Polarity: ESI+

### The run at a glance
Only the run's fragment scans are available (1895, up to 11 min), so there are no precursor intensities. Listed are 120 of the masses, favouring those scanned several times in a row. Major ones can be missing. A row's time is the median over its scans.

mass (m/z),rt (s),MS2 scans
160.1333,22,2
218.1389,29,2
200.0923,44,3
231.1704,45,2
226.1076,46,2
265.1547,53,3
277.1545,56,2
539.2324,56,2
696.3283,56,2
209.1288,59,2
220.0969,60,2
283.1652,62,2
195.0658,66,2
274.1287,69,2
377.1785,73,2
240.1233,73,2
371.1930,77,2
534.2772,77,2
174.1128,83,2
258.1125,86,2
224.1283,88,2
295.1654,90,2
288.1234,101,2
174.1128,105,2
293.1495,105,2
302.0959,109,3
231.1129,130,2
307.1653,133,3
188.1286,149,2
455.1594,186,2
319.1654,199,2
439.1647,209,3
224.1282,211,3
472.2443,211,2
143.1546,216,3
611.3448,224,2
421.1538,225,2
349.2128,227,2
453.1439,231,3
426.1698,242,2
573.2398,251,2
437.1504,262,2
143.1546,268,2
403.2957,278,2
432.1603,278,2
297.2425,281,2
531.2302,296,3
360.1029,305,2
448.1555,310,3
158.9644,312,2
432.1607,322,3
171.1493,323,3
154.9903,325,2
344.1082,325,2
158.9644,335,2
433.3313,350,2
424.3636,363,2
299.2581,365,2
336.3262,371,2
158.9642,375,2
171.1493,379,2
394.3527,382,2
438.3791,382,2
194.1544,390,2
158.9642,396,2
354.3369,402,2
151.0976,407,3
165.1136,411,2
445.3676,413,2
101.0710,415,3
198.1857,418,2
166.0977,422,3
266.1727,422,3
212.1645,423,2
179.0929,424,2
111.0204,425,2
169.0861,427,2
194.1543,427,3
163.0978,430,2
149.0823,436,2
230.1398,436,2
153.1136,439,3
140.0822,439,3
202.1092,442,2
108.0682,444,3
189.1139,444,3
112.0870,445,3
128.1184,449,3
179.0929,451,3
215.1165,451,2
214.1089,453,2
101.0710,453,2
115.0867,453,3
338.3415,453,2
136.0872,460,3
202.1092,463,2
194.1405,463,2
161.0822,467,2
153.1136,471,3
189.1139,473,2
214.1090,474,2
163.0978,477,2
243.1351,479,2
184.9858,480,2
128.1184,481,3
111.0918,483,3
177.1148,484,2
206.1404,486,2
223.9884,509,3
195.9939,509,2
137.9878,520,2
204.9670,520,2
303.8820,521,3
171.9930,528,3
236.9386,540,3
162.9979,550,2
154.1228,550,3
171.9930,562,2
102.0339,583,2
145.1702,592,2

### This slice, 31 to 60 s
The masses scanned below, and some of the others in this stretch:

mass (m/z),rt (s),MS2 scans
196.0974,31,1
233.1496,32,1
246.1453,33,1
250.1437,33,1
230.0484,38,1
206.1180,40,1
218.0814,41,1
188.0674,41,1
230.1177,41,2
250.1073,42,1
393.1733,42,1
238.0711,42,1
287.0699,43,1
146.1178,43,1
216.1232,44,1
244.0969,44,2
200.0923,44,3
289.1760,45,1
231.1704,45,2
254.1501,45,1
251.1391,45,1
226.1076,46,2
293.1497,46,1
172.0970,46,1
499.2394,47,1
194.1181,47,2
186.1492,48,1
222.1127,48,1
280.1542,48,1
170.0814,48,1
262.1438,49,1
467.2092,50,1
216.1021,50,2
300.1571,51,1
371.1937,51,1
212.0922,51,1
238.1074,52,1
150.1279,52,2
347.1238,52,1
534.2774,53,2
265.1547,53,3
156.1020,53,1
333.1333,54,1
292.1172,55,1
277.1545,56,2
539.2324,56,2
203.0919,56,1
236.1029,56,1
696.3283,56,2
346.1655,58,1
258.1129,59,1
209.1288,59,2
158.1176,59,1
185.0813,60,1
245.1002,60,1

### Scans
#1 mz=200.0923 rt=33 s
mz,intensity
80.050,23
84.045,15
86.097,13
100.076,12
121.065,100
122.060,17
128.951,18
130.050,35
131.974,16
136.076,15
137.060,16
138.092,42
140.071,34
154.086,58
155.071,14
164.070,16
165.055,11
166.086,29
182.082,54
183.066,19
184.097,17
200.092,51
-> Composition C9H14NO4+; not identified further.
Assigned peaks:
80.050: C5H6N+
84.045: C4H6NO+
86.097: C5H12N+
100.076: C5H10NO+
121.065: C8H9O+ (CH5NO3 lost)
122.060: C7H8NO+ (C2H6O3 lost)
130.050: C5H8NO3+ (C4H6O lost)
136.076: C8H10NO+ (CH2O2 + H2O lost)
137.060: C8H9O2+ (CH5NO2 lost)
138.092: C8H12NO+ (CH2O3 lost)
140.071: C7H10NO2+ (C2H4O2 lost)
154.086: C8H12NO2+ (CH2O2 lost)
155.071: C8H11O3+ (CH3NO lost)
164.070: C9H10NO2+ (2 H2O lost)
165.055: C9H9O3+ (H2O + NH3 lost)
182.082: C9H12NO3+ (H2O lost)
183.066: C9H11O4+ (NH3 lost)
200.092: C9H14NO4+ (precursor)

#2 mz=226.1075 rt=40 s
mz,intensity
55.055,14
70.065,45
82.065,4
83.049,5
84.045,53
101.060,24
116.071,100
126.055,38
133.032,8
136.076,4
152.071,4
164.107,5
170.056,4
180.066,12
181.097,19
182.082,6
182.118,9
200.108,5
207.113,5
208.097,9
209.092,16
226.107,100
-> Composition C11H16NO4+; not identified further.
Assigned peaks:
55.055: C4H7+
70.065: C4H8N+
83.049: C5H7O+
84.045: C4H6NO+
101.060: C5H9O2+
116.071: C5H10NO2+
126.055: C6H8NO2+
152.071: C8H10NO2+ (C3H6O2 lost)
164.107: C10H14NO+ (CH2O3 lost)
180.066: C9H10NO3+ (C2H6O lost)
182.082: C9H12NO3+ (C2H4O lost)
182.118: C10H16NO2+ (CO2 lost)
208.097: C11H14NO3+ (H2O lost)
226.107: C11H16NO4+ (precursor)

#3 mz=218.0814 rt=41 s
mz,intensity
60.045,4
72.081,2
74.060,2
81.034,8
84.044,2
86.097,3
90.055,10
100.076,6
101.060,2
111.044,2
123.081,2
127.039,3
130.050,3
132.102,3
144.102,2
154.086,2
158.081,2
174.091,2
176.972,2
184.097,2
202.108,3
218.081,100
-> Ion formula probably C12H12NO3+. This ion alone may not settle the call.

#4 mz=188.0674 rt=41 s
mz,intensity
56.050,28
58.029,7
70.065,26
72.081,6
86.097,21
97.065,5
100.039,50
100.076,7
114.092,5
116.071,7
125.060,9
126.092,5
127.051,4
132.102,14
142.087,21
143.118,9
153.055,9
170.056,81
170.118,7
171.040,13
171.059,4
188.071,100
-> Neutral losses: NH3 to 171.040, H2O to 170.056. Small ions: 171.040 C6H7N2O4+, 170.056 C6H8N3O3+, 127.051 C5H7N2O2+, 125.060 C7H9O2+, 116.071 C5H10NO2+, 100.076 C5H10NO+, 100.039 C4H6NO2+, 97.065 C6H9O+, 70.065 C4H8N+, 58.029 C2H4NO+, 56.050 C3H6N+. Commonly read as 70.065 (proline immonium), though other structures fit.

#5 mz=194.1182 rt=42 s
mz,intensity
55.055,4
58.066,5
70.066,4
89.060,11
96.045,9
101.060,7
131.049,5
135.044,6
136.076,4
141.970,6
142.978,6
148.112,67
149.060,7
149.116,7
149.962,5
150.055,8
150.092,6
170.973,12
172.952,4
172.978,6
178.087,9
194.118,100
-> Likely formula C11H15NO2 ([M+H]+, ion C11H16NO2+). Likely class: Carboxylic acids and derivatives.
Structure candidates for C11H15NO2 [M+H]+, most likely first:
N,N-Dimethyl-phenylalanine, CN(C)C(Cc1ccccc1)C(=O)O 27%
none of these 73%
Assigned peaks:
55.055: C4H7+
58.066: C3H8N+
70.066: C4H8N+
96.045: C5H6NO+ (C6H10O lost)
101.060: C5H9O2+ (C6H7N lost)
131.049: C9H7O+
135.044: C8H7O2+ (C3H9N lost)
136.076: C8H10NO+ (C3H6O lost)
148.112: C10H14N+ (CH2O2 lost)
149.060: C9H9O2+ (C2H7N lost)
150.055: C8H8NO2+ (C3H8 lost)
150.092: C9H12NO+ (C2H4O lost)
178.087: C10H12NO2+ (CH4 lost)
194.118: C11H16NO2+ (precursor)

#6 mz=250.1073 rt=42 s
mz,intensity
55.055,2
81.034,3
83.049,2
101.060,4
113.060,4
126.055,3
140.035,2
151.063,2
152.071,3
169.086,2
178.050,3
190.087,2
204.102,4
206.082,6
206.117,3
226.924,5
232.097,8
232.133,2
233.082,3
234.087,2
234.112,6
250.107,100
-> Composition C13H16NO4+; not identified further.
Assigned peaks:
55.055: C4H7+
81.034: C5H5O+
83.049: C5H7O+
101.060: C5H9O2+
113.060: C6H9O2+
126.055: C6H8NO2+
140.035: C6H6NO3+
151.063: C8H9NO2+•
152.071: C8H10NO2+ (C5H6O2 lost)
169.086: C9H13O3+ (C4H3NO lost)
178.050: C9H8NO3+ (C4H8O lost)
190.087: C11H12NO2+ (C2H4O2 lost)
204.102: C12H14NO2+ (CH2O2 lost)
206.082: C11H12NO3+ (C2H4O lost)
206.117: C12H16NO2+ (CO2 lost)
232.097: C13H14NO3+ (H2O lost)
233.082: C13H13O4+ (NH3 lost)
250.107: C13H16NO4+ (precursor)

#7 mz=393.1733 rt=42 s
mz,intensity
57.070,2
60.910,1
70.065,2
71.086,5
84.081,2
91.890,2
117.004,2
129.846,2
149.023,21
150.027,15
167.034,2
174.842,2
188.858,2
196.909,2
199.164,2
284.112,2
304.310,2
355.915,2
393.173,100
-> Small ions: 84.081 C5H10N+, 71.086 C5H11+, 70.065 C4H8N+, 57.070 C4H9+.

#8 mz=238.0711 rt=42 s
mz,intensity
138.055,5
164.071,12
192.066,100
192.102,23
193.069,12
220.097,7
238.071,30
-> Likely formula C11H11NO5 ([M+H]+, ion C11H12NO5+).
Assigned peaks:
138.055: C7H8NO2+
164.071: C9H10NO2+ (C2H2O3 lost)
192.066: C10H10NO3+ (CH2O2 lost)
238.071: C11H12NO5+ (precursor)

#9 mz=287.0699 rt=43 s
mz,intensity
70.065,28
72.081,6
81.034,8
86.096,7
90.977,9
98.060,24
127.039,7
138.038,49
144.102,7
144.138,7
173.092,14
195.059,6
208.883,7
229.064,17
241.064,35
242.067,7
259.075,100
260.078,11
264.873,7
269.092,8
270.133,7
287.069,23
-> Ion formula probably C11H15N2O5S+. This scan alone may not settle the call.
Assigned peaks:
70.065: C4H8N+
72.081: C4H10N+
81.034: C5H5O+
86.096: C5H12N+
98.060: C5H8NO+
127.039: C6H7O3+
138.038: C7H8NS+
173.092: C7H13N2O3+
195.059: C9H11N2OS+ (C2H4O4 lost)
229.064: C9H13N2O3S+ (C2H2O2 lost)
241.064: C10H13N2O3S+ (CH2O2 lost)
259.075: C10H15N2O4S+ (CO lost)
287.069: C11H15N2O5S+ (precursor)

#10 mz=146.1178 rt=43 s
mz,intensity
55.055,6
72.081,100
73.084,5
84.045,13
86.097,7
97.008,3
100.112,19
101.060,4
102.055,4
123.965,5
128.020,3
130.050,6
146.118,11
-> Composition C7H16NO2+; not identified further.
Assigned peaks:
55.055: C4H7+ (C3H9NO2 lost)
72.081: C4H10N+ (C3H6O2 lost)
84.045: C4H6NO+
86.097: C5H12N+ (C2H4O2 lost)
100.112: C6H14N+ (CH2O2 lost)
146.118: C7H16NO2+ (precursor)

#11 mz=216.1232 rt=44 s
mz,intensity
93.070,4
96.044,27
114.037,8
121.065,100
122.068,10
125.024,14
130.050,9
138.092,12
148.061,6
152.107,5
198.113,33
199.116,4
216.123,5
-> Likely formula C10H17NO4 ([M+H]+, ion C10H18NO4+).
Assigned peaks:
96.044: C5H6NO+
121.065: C8H9O+
130.050: C5H8NO3+ (C5H10O lost)
138.092: C8H12NO+ (C2H6O3 lost)
148.061: C5H10NO4+ (C5H8 lost)
152.107: C9H14NO+ (CH2O2 + H2O lost)
198.113: C10H16NO3+ (H2O lost)
216.123: C10H18NO4+ (precursor)

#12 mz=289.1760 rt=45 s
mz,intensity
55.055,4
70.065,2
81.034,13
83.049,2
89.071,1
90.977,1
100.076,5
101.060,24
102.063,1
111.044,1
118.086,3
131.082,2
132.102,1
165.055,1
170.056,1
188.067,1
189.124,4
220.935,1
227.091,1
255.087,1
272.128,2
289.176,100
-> Composition C13H25N2O5+; not identified further.
Assigned peaks:
55.055: C4H7+
70.065: C4H8N+
81.034: C5H5O+
83.049: C5H7O+
89.071: C3H9N2O+
100.076: C5H10NO+
101.060: C5H9O2+
111.044: C6H7O2+
118.086: C5H12NO2+
131.082: C5H11N2O2+
132.102: C6H14NO2+
189.124: C8H17N2O3+
289.176: C13H25N2O5+ (precursor)

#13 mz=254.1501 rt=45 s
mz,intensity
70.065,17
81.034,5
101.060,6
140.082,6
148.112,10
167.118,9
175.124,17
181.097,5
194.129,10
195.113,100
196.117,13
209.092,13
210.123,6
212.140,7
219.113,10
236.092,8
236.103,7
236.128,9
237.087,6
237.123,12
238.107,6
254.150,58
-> Ion formula probably C12H20N3O3+.
Assigned peaks:
70.065: C4H8N+
81.034: C5H5O+
101.060: C5H9O2+
140.082: C6H10N3O+
148.112: C10H14N+
167.118: C9H15N2O+ (C3H5NO2 lost)
175.124: C11H15N2+ (CH5NO3 lost)
181.097: C9H13N2O2+ (C3H7NO lost)
194.129: C10H16N3O+ (C2H4O2 lost)
195.113: C10H15N2O2+ (C2H5NO lost)
209.092: C10H13N2O3+ (C2H7N lost)
210.123: C10H16N3O2+ (C2H4O lost)
212.140: C10H18N3O2+ (C2H2O lost)
219.113: C12H15N2O2+ (H2O + NH3 lost)
237.123: C12H17N2O3+ (NH3 lost)
254.150: C12H20N3O3+ (precursor)

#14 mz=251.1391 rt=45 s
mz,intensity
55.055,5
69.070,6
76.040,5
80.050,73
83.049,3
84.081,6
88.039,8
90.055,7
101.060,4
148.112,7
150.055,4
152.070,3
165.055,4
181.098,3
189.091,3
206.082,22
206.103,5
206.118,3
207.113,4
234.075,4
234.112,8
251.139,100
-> Composition C13H19N2O3+; not identified further.
Assigned peaks:
55.055: C4H7+
69.070: C5H9+
76.040: C2H6NO2+
80.050: C5H6N+
83.049: C5H7O+
84.081: C5H10N+
88.039: C3H6NO2+
90.055: C3H8NO2+
101.060: C5H9O2+
148.112: C10H14N+
150.055: C8H8NO2+
152.070: C8H10NO2+ (C5H9NO lost)
165.055: C9H9O3+ (C4H10N2 lost)
181.098: C9H13N2O2+ (C4H6O lost)
189.091: C12H13O2+ (CH6N2O lost)
206.082: C11H12NO3+ (C2H7N lost)
206.118: C12H16NO2+ (CH3NO lost)
207.113: C11H15N2O2+ (C2H4O lost)
234.112: C13H16NO3+ (NH3 lost)
251.139: C13H19N2O3+ (precursor)

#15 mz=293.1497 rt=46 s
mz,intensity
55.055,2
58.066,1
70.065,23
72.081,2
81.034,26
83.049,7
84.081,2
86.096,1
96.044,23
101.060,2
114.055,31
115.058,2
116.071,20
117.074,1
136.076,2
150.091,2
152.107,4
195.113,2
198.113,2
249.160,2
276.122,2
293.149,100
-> Ion formula probably C15H21N2O4+. This ion alone may not settle the call.
Assigned peaks:
55.055: C4H7+
70.065: C4H8N+
72.081: C4H10N+
81.034: C5H5O+
83.049: C5H7O+
84.081: C5H10N+
86.096: C5H12N+
96.044: C5H6NO+
101.060: C5H9O2+
114.055: C5H8NO2+
116.071: C5H10NO2+
136.076: C8H10NO+
150.091: C9H12NO+
152.107: C9H14NO+
195.113: C10H15N2O2+ (C5H6O2 lost)
198.113: C10H16NO3+ (C5H5NO lost)
249.160: C14H21N2O2+ (CO2 lost)
293.149: C15H21N2O4+ (precursor)

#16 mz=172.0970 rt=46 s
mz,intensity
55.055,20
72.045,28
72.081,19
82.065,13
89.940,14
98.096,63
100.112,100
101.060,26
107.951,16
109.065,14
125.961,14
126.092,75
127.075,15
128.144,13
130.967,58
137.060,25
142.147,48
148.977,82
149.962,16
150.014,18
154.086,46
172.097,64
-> Composition C8H14NO3+; not identified further.
Assigned peaks:
55.055: C4H7+
72.045: C3H6NO+
72.081: C4H10N+
82.065: C5H8N+ (C3H6O3 lost)
98.096: C6H12N+ (C2H2O3 lost)
100.112: C6H14N+ (C2O3 lost)
101.060: C5H9O2+ (C3H5NO lost)
109.065: C7H9O+ (CH5NO2 lost)
126.092: C7H12NO+ (CH2O2 lost)
127.075: C7H11O2+ (CH3NO lost)
137.060: C8H9O2+ (H2O + NH3 lost)
154.086: C8H12NO2+ (H2O lost)
172.097: C8H14NO3+ (precursor)

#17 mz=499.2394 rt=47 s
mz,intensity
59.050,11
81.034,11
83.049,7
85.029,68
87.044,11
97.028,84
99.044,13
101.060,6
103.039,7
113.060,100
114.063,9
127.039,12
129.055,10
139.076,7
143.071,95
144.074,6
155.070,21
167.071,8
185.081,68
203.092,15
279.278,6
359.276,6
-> Ranked ion formulas (unconfirmed): C21H39O13+, score 0.61. Top candidate: [M+H]+ of C21H38O13. Assuming C21H39O13+: assigned product ions: 203.092 C9H15O5+, 185.081 C9H13O4+, 167.071 C9H11O3+, 155.070 C8H11O3+, 143.071 C7H11O3+, 139.076 C8H11O2+, 129.055 C6H9O3+, 127.039 C6H7O3+, 113.060 C6H9O2+, 103.039 C4H7O3+, 101.060 C5H9O2+, 99.044 C5H7O2+, 97.028 C5H5O2+, 87.044 C4H7O2+, 85.029 C4H5O2+, 83.049 C5H7O+, 81.034 C5H5O+, 59.050 C3H7O+.

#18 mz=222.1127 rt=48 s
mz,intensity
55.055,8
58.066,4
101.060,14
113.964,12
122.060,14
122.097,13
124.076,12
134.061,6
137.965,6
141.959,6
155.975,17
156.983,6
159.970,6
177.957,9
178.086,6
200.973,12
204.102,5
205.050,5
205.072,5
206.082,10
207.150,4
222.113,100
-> Likely formula C12H15NO3 ([M+H]+, ion C12H16NO3+).
Assigned peaks:
55.055: C4H7+
58.066: C3H8N+
101.060: C5H9O2+
122.060: C7H8NO+
122.097: C8H12N+
124.076: C7H10NO+ (C5H6O2 lost)
134.061: C8H8NO+ (C4H8O2 lost)
178.086: C10H12NO2+ (C2H4O lost)
204.102: C12H14NO2+ (H2O lost)
206.082: C11H12NO3+ (CH4 lost)
222.113: C12H16NO3+ (precursor)

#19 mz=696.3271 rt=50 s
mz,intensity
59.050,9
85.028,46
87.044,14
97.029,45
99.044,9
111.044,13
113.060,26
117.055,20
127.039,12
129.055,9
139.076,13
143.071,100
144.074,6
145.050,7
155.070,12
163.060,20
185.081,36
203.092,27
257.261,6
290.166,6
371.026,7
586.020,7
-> Likely formula C27H50O19 ([M+NH4]+, ion C27H54NO19+).
Assigned peaks:
59.050: C3H7O+
85.028: C4H5O2+
87.044: C4H7O2+
97.029: C5H5O2+
99.044: C5H7O2+
111.044: C6H7O2+
113.060: C6H9O2+
117.055: C5H9O3+
127.039: C6H7O3+
129.055: C6H9O3+
139.076: C8H11O2+
143.071: C7H11O3+
145.050: C6H9O4+
155.070: C8H11O3+
163.060: C6H11O5+
185.081: C9H13O4+
203.092: C9H15O5+
371.026: C14H11O12+

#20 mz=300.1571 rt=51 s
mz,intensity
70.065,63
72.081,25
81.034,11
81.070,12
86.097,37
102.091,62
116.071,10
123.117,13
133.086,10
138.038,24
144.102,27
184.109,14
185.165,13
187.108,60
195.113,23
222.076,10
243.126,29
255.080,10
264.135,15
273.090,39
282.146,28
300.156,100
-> Neutral losses: H2O to 282.146, 2 H2O to 264.135. Small ions: 144.102 C7H14NO2+, 133.086 C6H13O3+, 123.117 C9H15+, 116.071 C5H10NO2+, 102.091 C5H12NO+, 86.097 C5H12N+, 81.070 C6H9+, 81.034 C5H5O+, 72.081 C4H10N+, 70.065 C4H8N+. Commonly read as 133.086 (polyethylene glycol unit), 86.097 (leucine or isoleucine immonium), 70.065 (proline immonium), though other structures fit.

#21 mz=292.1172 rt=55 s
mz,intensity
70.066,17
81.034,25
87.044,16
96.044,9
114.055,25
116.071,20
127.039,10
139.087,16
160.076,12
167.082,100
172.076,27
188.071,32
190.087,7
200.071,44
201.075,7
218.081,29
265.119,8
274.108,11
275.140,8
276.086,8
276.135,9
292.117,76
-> Ion formula probably C15H18NO5+. This scan alone may not settle the call.
Assigned peaks:
70.066: C4H8N+
81.034: C5H5O+
87.044: C4H7O2+
96.044: C5H6NO+
114.055: C5H8NO2+
116.071: C5H10NO2+
127.039: C6H7O3+
160.076: C10H10NO+
172.076: C11H10NO+
188.071: C11H10NO2+
190.087: C11H12NO2+
200.071: C12H10NO2+ (C3H8O3 lost)
218.081: C12H12NO3+ (C3H6O2 lost)
274.108: C15H16NO4+ (H2O lost)
276.086: C14H14NO5+ (CH4 lost)
292.117: C15H18NO5+ (precursor)

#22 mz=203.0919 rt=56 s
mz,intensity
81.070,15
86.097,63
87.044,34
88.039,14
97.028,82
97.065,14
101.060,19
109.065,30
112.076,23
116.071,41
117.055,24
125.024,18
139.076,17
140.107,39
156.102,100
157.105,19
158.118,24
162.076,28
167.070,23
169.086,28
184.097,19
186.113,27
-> Neutral losses: 2 H2O to 167.070, CH2O2 + H2O to 139.076. Small ions: 162.076 C6H12NO4+, 140.107 C8H14NO+, 139.076 C8H11O2+, 117.055 C5H9O3+, 112.076 C6H10NO+, 109.065 C7H9O+, 101.060 C5H9O2+, 97.065 C6H9O+, 97.028 C5H5O2+, 87.044 C4H7O2+, 81.070 C6H9+.

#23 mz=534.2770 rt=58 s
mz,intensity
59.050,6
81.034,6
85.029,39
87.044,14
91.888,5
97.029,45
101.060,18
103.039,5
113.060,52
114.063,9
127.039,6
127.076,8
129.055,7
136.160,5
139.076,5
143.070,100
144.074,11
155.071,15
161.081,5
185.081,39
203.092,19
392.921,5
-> Small ions: 155.071 C8H11O3+, 143.070 C7H11O3+, 129.055 C6H9O3+, 127.076 C7H11O2+, 127.039 C6H7O3+, 113.060 C6H9O2+, 103.039 C4H7O3+, 101.060 C5H9O2+, 97.029 C5H5O2+, 87.044 C4H7O2+, 85.029 C4H5O2+, 81.034 C5H5O+, 59.050 C3H7O+.

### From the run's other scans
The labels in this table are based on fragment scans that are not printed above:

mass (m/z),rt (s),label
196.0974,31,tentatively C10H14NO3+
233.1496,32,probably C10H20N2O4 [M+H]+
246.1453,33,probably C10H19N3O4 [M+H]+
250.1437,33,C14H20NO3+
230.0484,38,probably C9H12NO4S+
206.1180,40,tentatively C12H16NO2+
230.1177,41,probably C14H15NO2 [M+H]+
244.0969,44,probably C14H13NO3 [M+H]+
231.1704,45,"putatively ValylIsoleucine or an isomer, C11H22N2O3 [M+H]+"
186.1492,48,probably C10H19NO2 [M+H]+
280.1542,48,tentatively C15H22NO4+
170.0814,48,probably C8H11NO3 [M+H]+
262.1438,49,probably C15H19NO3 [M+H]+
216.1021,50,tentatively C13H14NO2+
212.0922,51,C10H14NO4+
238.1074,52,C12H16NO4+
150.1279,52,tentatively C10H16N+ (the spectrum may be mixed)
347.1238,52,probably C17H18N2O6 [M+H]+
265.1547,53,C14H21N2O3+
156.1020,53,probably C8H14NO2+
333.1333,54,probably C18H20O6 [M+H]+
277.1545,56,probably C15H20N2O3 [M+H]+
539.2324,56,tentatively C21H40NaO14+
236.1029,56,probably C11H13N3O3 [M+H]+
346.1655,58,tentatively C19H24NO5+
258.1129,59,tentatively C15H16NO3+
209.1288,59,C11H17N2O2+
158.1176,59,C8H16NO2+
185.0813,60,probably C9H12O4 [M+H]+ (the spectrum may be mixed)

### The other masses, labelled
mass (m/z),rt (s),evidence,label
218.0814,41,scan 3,tentatively C12H12NO3+
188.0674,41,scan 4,unassigned
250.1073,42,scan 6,C13H16NO4+
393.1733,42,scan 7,unassigned
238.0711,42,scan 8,probably C11H11NO5 [M+H]+
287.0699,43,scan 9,tentatively C11H15N2O5S+
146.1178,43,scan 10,C7H16NO2+
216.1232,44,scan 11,probably C10H17NO4 [M+H]+
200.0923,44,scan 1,C9H14NO4+
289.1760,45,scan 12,C13H25N2O5+
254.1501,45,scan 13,tentatively C12H20N3O3+
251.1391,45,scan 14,C13H19N2O3+
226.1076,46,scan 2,C11H16NO4+
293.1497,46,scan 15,tentatively C15H21N2O4+
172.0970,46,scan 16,C8H14NO3+
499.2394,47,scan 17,unassigned
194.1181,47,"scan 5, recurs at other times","probably C11H15NO2 [M+H]+ (perhaps background, or a peak's tail)"
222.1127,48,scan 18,probably C12H15NO3 [M+H]+
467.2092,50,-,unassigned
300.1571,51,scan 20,unassigned
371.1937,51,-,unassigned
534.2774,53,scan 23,unassigned
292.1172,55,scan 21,tentatively C15H18NO5+
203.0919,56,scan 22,unassigned
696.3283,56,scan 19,probably C27H50O19 [M+NH4]+
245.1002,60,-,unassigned